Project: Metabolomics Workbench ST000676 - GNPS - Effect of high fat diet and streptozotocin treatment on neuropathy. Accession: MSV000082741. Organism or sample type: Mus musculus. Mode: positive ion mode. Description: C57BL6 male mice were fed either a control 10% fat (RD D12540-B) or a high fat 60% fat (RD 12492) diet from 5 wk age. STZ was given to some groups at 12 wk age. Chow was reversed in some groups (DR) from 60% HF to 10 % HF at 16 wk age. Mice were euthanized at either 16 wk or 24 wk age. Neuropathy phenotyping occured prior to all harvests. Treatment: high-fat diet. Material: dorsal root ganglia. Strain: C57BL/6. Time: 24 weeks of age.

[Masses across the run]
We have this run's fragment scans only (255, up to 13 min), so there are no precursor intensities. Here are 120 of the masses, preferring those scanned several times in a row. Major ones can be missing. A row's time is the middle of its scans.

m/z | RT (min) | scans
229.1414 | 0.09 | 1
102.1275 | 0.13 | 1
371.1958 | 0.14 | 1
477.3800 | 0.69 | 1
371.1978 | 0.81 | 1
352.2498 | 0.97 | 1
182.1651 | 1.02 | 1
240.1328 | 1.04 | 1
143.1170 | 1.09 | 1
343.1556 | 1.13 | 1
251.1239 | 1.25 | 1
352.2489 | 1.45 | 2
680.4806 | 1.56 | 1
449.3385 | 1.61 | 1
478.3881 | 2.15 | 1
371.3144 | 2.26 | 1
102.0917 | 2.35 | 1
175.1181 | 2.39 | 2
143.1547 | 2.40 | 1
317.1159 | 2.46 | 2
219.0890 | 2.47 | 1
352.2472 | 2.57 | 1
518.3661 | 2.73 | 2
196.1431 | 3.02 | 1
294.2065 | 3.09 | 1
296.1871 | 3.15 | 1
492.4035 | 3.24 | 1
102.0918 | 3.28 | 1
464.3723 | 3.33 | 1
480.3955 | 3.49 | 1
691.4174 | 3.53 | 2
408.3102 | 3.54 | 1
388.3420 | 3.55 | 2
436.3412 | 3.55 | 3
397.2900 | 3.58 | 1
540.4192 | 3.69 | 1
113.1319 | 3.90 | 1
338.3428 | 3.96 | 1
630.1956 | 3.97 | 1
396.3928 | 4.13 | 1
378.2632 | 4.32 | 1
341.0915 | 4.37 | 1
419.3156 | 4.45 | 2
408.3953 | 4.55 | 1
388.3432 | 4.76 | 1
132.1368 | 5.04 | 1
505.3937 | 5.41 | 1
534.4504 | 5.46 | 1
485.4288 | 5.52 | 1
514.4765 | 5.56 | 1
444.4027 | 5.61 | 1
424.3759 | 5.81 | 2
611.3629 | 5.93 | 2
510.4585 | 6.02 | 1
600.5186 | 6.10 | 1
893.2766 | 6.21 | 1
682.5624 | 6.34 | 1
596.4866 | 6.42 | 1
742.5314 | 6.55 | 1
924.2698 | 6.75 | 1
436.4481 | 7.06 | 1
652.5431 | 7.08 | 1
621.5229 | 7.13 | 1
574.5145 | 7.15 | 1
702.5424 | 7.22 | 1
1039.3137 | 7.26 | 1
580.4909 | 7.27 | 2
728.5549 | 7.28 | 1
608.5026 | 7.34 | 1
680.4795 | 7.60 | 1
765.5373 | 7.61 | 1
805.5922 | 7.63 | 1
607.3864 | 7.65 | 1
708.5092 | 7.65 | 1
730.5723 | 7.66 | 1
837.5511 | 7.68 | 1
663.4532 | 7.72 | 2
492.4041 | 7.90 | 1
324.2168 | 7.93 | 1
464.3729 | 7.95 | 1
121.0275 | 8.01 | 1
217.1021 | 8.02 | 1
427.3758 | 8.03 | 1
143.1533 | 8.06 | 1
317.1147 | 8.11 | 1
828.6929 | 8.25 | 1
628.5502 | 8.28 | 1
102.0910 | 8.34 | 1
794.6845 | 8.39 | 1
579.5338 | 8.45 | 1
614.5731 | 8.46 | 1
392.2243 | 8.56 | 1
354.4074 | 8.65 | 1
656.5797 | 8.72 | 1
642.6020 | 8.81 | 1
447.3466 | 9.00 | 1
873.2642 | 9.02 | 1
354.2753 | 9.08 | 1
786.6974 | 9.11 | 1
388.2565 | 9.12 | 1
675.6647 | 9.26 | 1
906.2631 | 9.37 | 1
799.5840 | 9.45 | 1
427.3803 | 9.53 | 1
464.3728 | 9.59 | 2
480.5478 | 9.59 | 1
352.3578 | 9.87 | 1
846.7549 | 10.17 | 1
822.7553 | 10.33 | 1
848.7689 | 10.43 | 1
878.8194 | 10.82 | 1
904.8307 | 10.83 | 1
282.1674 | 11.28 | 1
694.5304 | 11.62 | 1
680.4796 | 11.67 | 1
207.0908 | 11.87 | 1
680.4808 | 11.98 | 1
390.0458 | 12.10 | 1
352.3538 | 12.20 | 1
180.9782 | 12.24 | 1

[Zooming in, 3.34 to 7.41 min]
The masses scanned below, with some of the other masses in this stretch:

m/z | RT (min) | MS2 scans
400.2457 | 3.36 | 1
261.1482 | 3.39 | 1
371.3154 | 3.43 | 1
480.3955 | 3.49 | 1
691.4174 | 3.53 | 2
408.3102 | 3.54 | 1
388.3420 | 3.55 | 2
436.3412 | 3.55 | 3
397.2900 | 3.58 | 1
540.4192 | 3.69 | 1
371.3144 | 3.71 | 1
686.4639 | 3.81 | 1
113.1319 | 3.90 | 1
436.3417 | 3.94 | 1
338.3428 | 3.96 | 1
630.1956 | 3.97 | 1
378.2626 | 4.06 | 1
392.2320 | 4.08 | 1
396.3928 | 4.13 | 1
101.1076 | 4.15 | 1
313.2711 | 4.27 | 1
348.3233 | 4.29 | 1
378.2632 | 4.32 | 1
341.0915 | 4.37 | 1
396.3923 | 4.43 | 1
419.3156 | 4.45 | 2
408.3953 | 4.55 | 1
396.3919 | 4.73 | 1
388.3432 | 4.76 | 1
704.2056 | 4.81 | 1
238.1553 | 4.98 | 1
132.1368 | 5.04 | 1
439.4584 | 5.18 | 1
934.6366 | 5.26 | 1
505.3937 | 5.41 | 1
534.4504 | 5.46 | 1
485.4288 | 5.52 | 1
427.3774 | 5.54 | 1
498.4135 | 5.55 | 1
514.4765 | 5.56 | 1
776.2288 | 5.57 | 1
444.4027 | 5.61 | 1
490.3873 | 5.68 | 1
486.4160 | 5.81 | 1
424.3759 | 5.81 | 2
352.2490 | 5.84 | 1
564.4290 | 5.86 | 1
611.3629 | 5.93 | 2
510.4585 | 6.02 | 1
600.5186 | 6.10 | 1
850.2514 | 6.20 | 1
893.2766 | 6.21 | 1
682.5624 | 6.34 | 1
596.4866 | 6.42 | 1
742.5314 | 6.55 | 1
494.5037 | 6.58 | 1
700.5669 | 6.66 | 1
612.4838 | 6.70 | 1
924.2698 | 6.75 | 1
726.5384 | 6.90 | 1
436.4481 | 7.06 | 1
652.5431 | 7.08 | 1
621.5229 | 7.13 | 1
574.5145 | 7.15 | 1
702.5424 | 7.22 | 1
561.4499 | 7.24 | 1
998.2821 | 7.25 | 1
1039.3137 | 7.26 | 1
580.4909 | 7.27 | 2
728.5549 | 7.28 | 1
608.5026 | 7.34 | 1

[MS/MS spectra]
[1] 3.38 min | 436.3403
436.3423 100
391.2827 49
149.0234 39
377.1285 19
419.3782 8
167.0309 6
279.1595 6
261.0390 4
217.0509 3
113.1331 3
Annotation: Ion C26H46NO4+, likely [M+NH4]+ of C26H42O4; structure open. Class: Benzene and substituted derivatives. A better scan would help confirm this.
Peak formulas, by exact mass:
436.3423 C26H46NO4+ (precursor)
391.2827 C24H39O4+ (C2H7N lost)
279.1595 C16H23O4+
149.0234 C8H5O3+
113.1331 C8H17+

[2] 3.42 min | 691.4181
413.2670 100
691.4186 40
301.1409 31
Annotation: Ion formula probably C40H60NaO8+. A better scan would help confirm this.

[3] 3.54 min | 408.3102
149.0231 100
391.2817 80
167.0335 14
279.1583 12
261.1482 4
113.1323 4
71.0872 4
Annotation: Ion C24H42NO4+, likely [M+NH4]+ of C24H38O4; structure open. Class: Benzene and substituted derivatives.
Peak formulas, by exact mass:
391.2817 C24H39O4+ (NH3 lost)
279.1583 C16H23O4+
167.0335 C8H7O4+
149.0231 C8H5O3+

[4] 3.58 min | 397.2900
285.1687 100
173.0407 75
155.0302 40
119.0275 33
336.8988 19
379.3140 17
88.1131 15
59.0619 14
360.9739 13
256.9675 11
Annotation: By mass alone: 88.1131 C5H14N+, 59.0619 C2H7N2+.

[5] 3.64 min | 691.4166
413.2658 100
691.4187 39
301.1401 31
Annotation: Ion formula C40H60NaO8+; adduct and structure open. A better scan would help confirm this.
Peak formulas, by exact mass:
691.4187 C40H60NaO8+ (precursor)
301.1401 C16H22NaO4+

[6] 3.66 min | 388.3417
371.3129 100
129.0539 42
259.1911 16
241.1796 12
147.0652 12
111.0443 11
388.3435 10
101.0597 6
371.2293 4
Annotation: Ion formula C22H46NO4+; adduct and structure open. Class: Fatty Acyls.
Peak formulas, by exact mass:
388.3435 C22H46NO4+ (precursor)
371.3129 C22H43O4+ (NH3 lost)
259.1911 C14H27O4+
147.0652 C6H11O4+
129.0539 C6H9O3+
111.0443 C6H7O2+
101.0597 C5H9O2+

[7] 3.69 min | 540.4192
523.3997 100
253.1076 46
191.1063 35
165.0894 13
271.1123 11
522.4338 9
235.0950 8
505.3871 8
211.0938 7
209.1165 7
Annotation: Ion formula probably C31H58NO6+.
Peak formulas, by exact mass:
523.3997 C31H55O6+ (NH3 lost)
505.3871 C31H53O5+ (H2O + NH3 lost)
253.1076 C13H17O5+
235.0950 C13H15O4+
209.1165 C12H17O3+
191.1063 C12H15O2+
165.0894 C10H13O2+

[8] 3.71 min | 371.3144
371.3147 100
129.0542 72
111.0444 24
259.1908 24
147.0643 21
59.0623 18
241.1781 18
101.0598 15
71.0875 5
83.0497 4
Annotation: Formula C22H42O4, ion [M+H]+. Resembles Di(2-ethylhexyl) adipate (CCCCC(CC)COC(=O)CCCCC(=O)OCC(CC)CCCC) but not peak for peak; possibly an isomer. Class: Fatty Acyls.
Peak formulas, by exact mass:
371.3147 C22H43O4+ (precursor)
259.1908 C14H27O4+
241.1781 C14H25O3+
147.0643 C6H11O4+
129.0542 C6H9O3+
111.0444 C6H7O2+
101.0598 C5H9O2+
83.0497 C5H7O+

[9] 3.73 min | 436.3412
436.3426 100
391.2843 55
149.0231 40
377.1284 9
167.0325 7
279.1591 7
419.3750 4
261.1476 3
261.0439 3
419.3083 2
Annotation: Ion C26H46NO4+, likely [M+NH4]+ of C26H42O4; structure open. Class: Benzene and substituted derivatives.
Peak formulas, by exact mass:
436.3426 C26H46NO4+ (precursor)
391.2843 C24H39O4+ (C2H7N lost)
279.1591 C16H23O4+
167.0325 C8H7O4+
149.0231 C8H5O3+

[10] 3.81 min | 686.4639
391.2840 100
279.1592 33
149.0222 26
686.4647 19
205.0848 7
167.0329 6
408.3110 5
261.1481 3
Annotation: Ion formula probably C40H64NO8+. This ion alone may not settle the call.
Peak formulas, by exact mass:
686.4647 C40H64NO8+ (precursor)
408.3110 C24H42NO4+
391.2840 C24H39O4+
279.1592 C16H23O4+
205.0848 C12H13O3+
167.0329 C8H7O4+
149.0222 C8H5O3+

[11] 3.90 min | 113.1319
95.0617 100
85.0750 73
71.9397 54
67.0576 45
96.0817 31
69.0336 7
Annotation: No confident match or formula.

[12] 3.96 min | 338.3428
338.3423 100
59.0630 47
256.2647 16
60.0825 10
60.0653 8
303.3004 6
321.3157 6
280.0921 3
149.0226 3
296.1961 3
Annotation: Ion formula probably C22H44NO+. A better scan would help confirm this.

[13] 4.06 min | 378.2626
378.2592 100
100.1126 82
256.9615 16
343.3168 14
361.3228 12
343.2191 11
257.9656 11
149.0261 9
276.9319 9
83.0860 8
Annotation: By mass alone: 100.1126 C6H14N+, 83.0860 C6H11+.

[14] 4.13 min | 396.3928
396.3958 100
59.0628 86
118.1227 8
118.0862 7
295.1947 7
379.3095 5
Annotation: By mass alone: 118.1227 C6H16NO+, 118.0862 C5H12NO2+.

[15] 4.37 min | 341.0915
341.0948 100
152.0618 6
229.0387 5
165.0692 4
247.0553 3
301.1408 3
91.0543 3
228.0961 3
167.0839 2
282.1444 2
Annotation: Ion C19H18O4P+, likely [M+H]+ of C19H17O4P; structure open.

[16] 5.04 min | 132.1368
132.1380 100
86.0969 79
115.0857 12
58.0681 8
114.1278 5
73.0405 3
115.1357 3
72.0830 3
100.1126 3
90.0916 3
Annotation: Ion C7H18NO+, likely [M+H]+ of C7H17NO; structure open. Class: Organonitrogen compounds.
Peak formulas, by exact mass:
132.1380 C7H18NO+ (precursor)
114.1278 C7H16N+ (H2O lost)
86.0969 C5H12N+ (C2H6O lost)

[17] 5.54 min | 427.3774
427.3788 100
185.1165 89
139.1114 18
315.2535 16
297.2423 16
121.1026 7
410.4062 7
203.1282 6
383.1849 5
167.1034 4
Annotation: Ion C26H51O4+, likely [M+H]+ of C26H50O4; structure open. Class: Fatty Acyls.
Peak formulas, by exact mass:
427.3788 C26H51O4+ (precursor)
315.2535 C18H35O4+
297.2423 C18H33O3+
203.1282 C10H19O4+
185.1165 C10H17O3+
139.1114 C9H15O+
121.1026 C9H13+

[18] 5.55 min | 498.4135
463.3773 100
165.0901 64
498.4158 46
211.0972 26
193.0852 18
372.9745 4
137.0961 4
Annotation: Ion C29H56NO5+, likely [M+NH4]+ of C29H52O5; structure open.
Peak formulas, by exact mass:
498.4158 C29H56NO5+ (precursor)
463.3773 C29H51O4+ (H2O + NH3 lost)
211.0972 C11H15O4+
193.0852 C11H13O3+
165.0901 C10H13O2+

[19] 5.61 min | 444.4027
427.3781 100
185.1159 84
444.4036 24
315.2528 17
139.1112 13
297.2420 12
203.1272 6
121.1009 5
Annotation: Comes out with scan 17, and together they fit one molecule, C26H50O4, as [M+H]+ there and [M+NH4]+ here. That would make the ion C26H54NO4+.
Peak formulas, by exact mass:
444.4036 C26H54NO4+ (precursor)
427.3781 C26H51O4+ (NH3 lost)
315.2528 C18H35O4+
203.1272 C10H19O4+
185.1159 C10H17O3+
139.1112 C9H15O+
121.1009 C9H13+

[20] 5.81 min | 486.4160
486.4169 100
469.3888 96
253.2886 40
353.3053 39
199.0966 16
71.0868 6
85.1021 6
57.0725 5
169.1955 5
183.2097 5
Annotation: Ion C28H56NO5+, likely [M+NH4]+ of C28H52O5; structure open.
Peak formulas, by exact mass:
486.4169 C28H56NO5+ (precursor)
469.3888 C28H53O5+ (NH3 lost)
353.3053 C22H41O3+
253.2886 C18H37+
199.0966 C10H15O4+
183.2097 C13H27+
169.1955 C12H25+
85.1021 C6H13+
71.0868 C5H11+

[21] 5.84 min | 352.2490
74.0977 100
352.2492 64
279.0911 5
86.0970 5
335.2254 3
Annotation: Ion formula C20H34NO4+; adduct and structure open.
Peak formulas, by exact mass:
352.2492 C20H34NO4+ (precursor)
86.0970 C5H12N+
74.0977 C4H12N+

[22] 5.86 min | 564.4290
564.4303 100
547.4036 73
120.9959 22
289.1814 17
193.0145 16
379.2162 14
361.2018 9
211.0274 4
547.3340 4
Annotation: [M+NH4]+ of C30H58O6S; a weak lead is Propanoic acid, 3,3'-sulfonylbis-, didodecyl ester, CCCCCCCCCCCCOC(=O)CCS(=O)(=O)CCC(=O)OCCCCCCCCCCCC or something close to it.
Peak formulas, by exact mass:
564.4303 C30H62NO6S+ (precursor)
547.4036 C30H59O6S+ (NH3 lost)
379.2162 C18H35O6S+
211.0274 C6H11O6S+
120.9959 C3H5O3S+

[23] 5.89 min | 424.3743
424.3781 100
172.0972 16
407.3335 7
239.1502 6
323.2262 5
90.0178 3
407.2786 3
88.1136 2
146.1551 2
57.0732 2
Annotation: Ion formula probably C26H50NO3+. A better scan would help confirm this.

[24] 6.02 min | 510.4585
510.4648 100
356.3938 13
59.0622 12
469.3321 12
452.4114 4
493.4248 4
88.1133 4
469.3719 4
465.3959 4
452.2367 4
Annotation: By mass alone: 88.1133 C5H14N+.

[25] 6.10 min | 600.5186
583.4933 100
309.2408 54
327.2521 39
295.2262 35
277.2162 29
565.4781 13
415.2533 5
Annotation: Ion C35H70NO6+, likely [M+NH4]+ of C35H66O6; structure open.
Peak formulas, by exact mass:
583.4933 C35H67O6+ (NH3 lost)
565.4781 C35H65O5+ (H2O + NH3 lost)
327.2521 C19H35O4+
309.2408 C19H33O3+
295.2262 C18H31O3+
277.2162 C18H29O2+

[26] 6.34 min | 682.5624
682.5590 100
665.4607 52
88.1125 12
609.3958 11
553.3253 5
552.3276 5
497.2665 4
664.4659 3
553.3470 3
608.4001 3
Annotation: Ion formula probably C40H76NO7+. A better scan would help confirm this.

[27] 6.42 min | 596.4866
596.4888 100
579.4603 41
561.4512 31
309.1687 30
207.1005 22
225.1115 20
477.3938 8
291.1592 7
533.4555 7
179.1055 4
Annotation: Ion formula probably C35H66NO6+.
Peak formulas, by exact mass:
596.4888 C35H66NO6+ (precursor)
579.4603 C35H63O6+ (NH3 lost)
561.4512 C35H61O5+ (H2O + NH3 lost)
533.4555 C34H61O4+ (CH5NO2 lost)
477.3938 C30H53O4+
309.1687 C17H25O5+
291.1592 C17H23O4+
225.1115 C12H17O4+
207.1005 C12H15O3+
179.1055 C11H15O2+

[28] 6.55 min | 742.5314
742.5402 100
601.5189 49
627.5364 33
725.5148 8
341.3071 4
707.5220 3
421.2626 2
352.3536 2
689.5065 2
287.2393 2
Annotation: Ion formula probably C41H77NO8P+.
Peak formulas, by exact mass:
742.5402 C41H77NO8P+ (precursor)
725.5148 C41H74O8P+ (NH3 lost)
601.5189 C39H69O4+

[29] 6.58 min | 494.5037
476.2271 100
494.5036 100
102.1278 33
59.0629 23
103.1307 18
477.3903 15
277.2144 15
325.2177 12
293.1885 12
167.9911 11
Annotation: By mass alone: 102.1278 C6H16N+.

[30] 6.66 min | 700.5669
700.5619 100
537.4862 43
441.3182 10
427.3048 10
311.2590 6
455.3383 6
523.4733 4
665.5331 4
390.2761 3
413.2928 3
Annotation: Candidate ion formulas, none certain: C40H79NO6P+, score 0.42.

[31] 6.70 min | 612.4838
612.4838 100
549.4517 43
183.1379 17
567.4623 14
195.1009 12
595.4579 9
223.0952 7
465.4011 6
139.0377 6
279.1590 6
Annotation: Losses from the precursor: NH3 to 595.4579, CH3NO to 567.4623. Candidate ion formulas, none certain: C35H66NO7+, score 0.81. Top candidate: [M+NH4]+ of C35H62O7. Under C35H66NO7+: fragments: 595.4579 C35H63O7+, 567.4623 C34H63O6+, 549.4517 C34H61O5+, 279.1590 C16H23O4+, 223.0952 C12H15O4+, 195.1009 C11H15O3+, 183.1379 C11H19O2+, 139.0377 C7H7O3+.

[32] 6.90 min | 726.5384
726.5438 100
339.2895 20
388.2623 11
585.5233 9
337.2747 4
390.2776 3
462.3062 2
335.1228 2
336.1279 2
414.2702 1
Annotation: Ion C41H77NO7P+, likely [M+H]+ of C41H76NO7P; structure open. Class: Glycerophospholipids.
Peak formulas, by exact mass:
726.5438 C41H77NO7P+ (precursor)
585.5233 C39H69O3+
339.2895 C21H39O3+
337.2747 C21H37O3+
335.1228 C14H24O7P+

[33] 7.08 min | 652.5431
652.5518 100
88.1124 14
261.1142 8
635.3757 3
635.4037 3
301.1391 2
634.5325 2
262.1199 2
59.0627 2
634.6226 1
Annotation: Losses from the precursor: H2O to 634.5325. By mass alone: 88.1124 C5H14N+.

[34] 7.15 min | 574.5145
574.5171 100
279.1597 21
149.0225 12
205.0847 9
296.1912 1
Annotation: Ion formula C35H69NNaO3+; adduct and structure open. This ion alone may not settle the call.

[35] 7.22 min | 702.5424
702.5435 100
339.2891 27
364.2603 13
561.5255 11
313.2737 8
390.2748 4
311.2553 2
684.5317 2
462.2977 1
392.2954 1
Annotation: Ion C39H77NO7P+, likely [M+H]+ of C39H76NO7P; structure open. Class: Glycerophospholipids.
Peak formulas, by exact mass:
702.5435 C39H77NO7P+ (precursor)
684.5317 C39H75NO6P+ (H2O lost)
561.5255 C37H69O3+
462.2977 C23H45NO6P+
392.2954 C20H43NO4P+
390.2748 C20H41NO4P+
339.2891 C21H39O3+
313.2737 C19H37O3+
311.2553 C19H35O3+

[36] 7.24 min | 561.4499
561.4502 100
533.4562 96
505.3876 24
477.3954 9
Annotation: Losses from the precursor: CO to 533.4562, C4H8 to 505.3876.

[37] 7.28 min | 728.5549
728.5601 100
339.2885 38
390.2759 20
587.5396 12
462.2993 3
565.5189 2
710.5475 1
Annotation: Ion C41H79NO7P+, likely [M+H]+ of C41H78NO7P; structure open. Class: Glycerophospholipids.
Peak formulas, by exact mass:
728.5601 C41H79NO7P+ (precursor)
587.5396 C39H71O3+
565.5189 C36H69O4+
462.2993 C23H45NO6P+
339.2885 C21H39O3+

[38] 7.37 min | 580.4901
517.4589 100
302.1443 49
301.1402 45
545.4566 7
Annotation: Ion formula probably C35H66NO5+.
Peak formulas, by exact mass:
545.4566 C35H61O4+ (H2O + NH3 lost)
517.4589 C34H61O3+ (CH5NO2 lost)

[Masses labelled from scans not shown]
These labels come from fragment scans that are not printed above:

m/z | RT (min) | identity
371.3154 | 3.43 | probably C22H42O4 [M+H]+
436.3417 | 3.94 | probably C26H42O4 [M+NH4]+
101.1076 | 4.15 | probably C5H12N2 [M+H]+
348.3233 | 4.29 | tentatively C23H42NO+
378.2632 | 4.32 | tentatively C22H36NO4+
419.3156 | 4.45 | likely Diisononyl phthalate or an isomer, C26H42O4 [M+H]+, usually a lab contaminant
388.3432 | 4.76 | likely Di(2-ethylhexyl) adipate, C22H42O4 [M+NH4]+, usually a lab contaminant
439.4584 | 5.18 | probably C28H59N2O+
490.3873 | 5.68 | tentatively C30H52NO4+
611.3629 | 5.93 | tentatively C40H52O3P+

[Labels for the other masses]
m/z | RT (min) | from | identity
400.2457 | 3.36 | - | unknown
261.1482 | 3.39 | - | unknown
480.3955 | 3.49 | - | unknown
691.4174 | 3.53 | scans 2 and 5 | tentatively C40H60NaO8+
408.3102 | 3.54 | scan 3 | probably C24H38O4 [M+NH4]+
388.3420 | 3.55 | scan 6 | C22H46NO4+
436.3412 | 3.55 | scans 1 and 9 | probably C26H42O4 [M+NH4]+
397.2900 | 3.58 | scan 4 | unknown
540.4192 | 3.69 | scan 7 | tentatively C31H58NO6+
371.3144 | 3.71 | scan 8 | tentatively Di(2-ethylhexyl) adipate or an isomer, C22H42O4 [M+H]+, usually a lab contaminant
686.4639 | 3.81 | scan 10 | tentatively C40H64NO8+
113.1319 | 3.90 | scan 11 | unknown
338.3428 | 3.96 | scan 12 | tentatively C22H44NO+
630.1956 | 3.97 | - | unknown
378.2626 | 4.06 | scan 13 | unknown
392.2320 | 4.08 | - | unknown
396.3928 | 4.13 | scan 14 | unknown
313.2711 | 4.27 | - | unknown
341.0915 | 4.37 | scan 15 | probably C19H17O4P [M+H]+
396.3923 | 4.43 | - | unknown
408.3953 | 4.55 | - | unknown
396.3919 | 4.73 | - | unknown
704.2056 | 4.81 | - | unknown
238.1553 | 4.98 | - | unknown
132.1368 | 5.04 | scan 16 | probably C7H17NO [M+H]+
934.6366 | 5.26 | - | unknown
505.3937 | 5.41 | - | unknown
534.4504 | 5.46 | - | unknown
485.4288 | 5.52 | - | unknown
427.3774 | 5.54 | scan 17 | probably C26H50O4 [M+H]+
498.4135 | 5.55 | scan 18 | probably C29H52O5 [M+NH4]+
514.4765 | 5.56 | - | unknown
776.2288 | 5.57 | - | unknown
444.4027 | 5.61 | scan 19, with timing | probably [M+NH4]+ of the molecule that gives 427.3774 (C26H50O4)
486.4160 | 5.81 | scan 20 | probably C28H52O5 [M+NH4]+
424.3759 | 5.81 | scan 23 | tentatively C26H50NO3+
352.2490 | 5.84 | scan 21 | C20H34NO4+
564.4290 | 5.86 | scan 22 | tentatively Propanoic acid, 3,3'-sulfonylbis-, didodecyl ester or an isomer, C30H58O6S [M+NH4]+, usually a lab contaminant
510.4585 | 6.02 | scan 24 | unknown
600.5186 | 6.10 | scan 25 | probably C35H66O6 [M+NH4]+
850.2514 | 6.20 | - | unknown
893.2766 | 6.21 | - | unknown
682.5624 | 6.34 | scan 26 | tentatively C40H76NO7+
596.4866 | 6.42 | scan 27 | tentatively C35H66NO6+
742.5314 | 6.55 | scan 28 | tentatively C41H77NO8P+
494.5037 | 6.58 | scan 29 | unknown
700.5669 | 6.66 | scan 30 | unknown
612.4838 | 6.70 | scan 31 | unknown
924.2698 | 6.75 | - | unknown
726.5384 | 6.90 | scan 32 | probably C41H76NO7P [M+H]+
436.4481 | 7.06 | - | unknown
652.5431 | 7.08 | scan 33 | unknown
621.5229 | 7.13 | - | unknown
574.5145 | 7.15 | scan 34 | probably C35H69NNaO3+
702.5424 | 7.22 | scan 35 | probably C39H76NO7P [M+H]+
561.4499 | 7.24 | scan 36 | unknown
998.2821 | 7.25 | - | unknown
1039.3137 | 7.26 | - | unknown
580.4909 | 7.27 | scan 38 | tentatively C35H66NO5+
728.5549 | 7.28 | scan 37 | probably C41H78NO7P [M+H]+
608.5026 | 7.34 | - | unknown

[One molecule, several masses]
- At 5.54 min, 2 masses probably come from one molecule, C26H50O4: 427.3774 [M+H]+ and 444.4027 [M+NH4]+.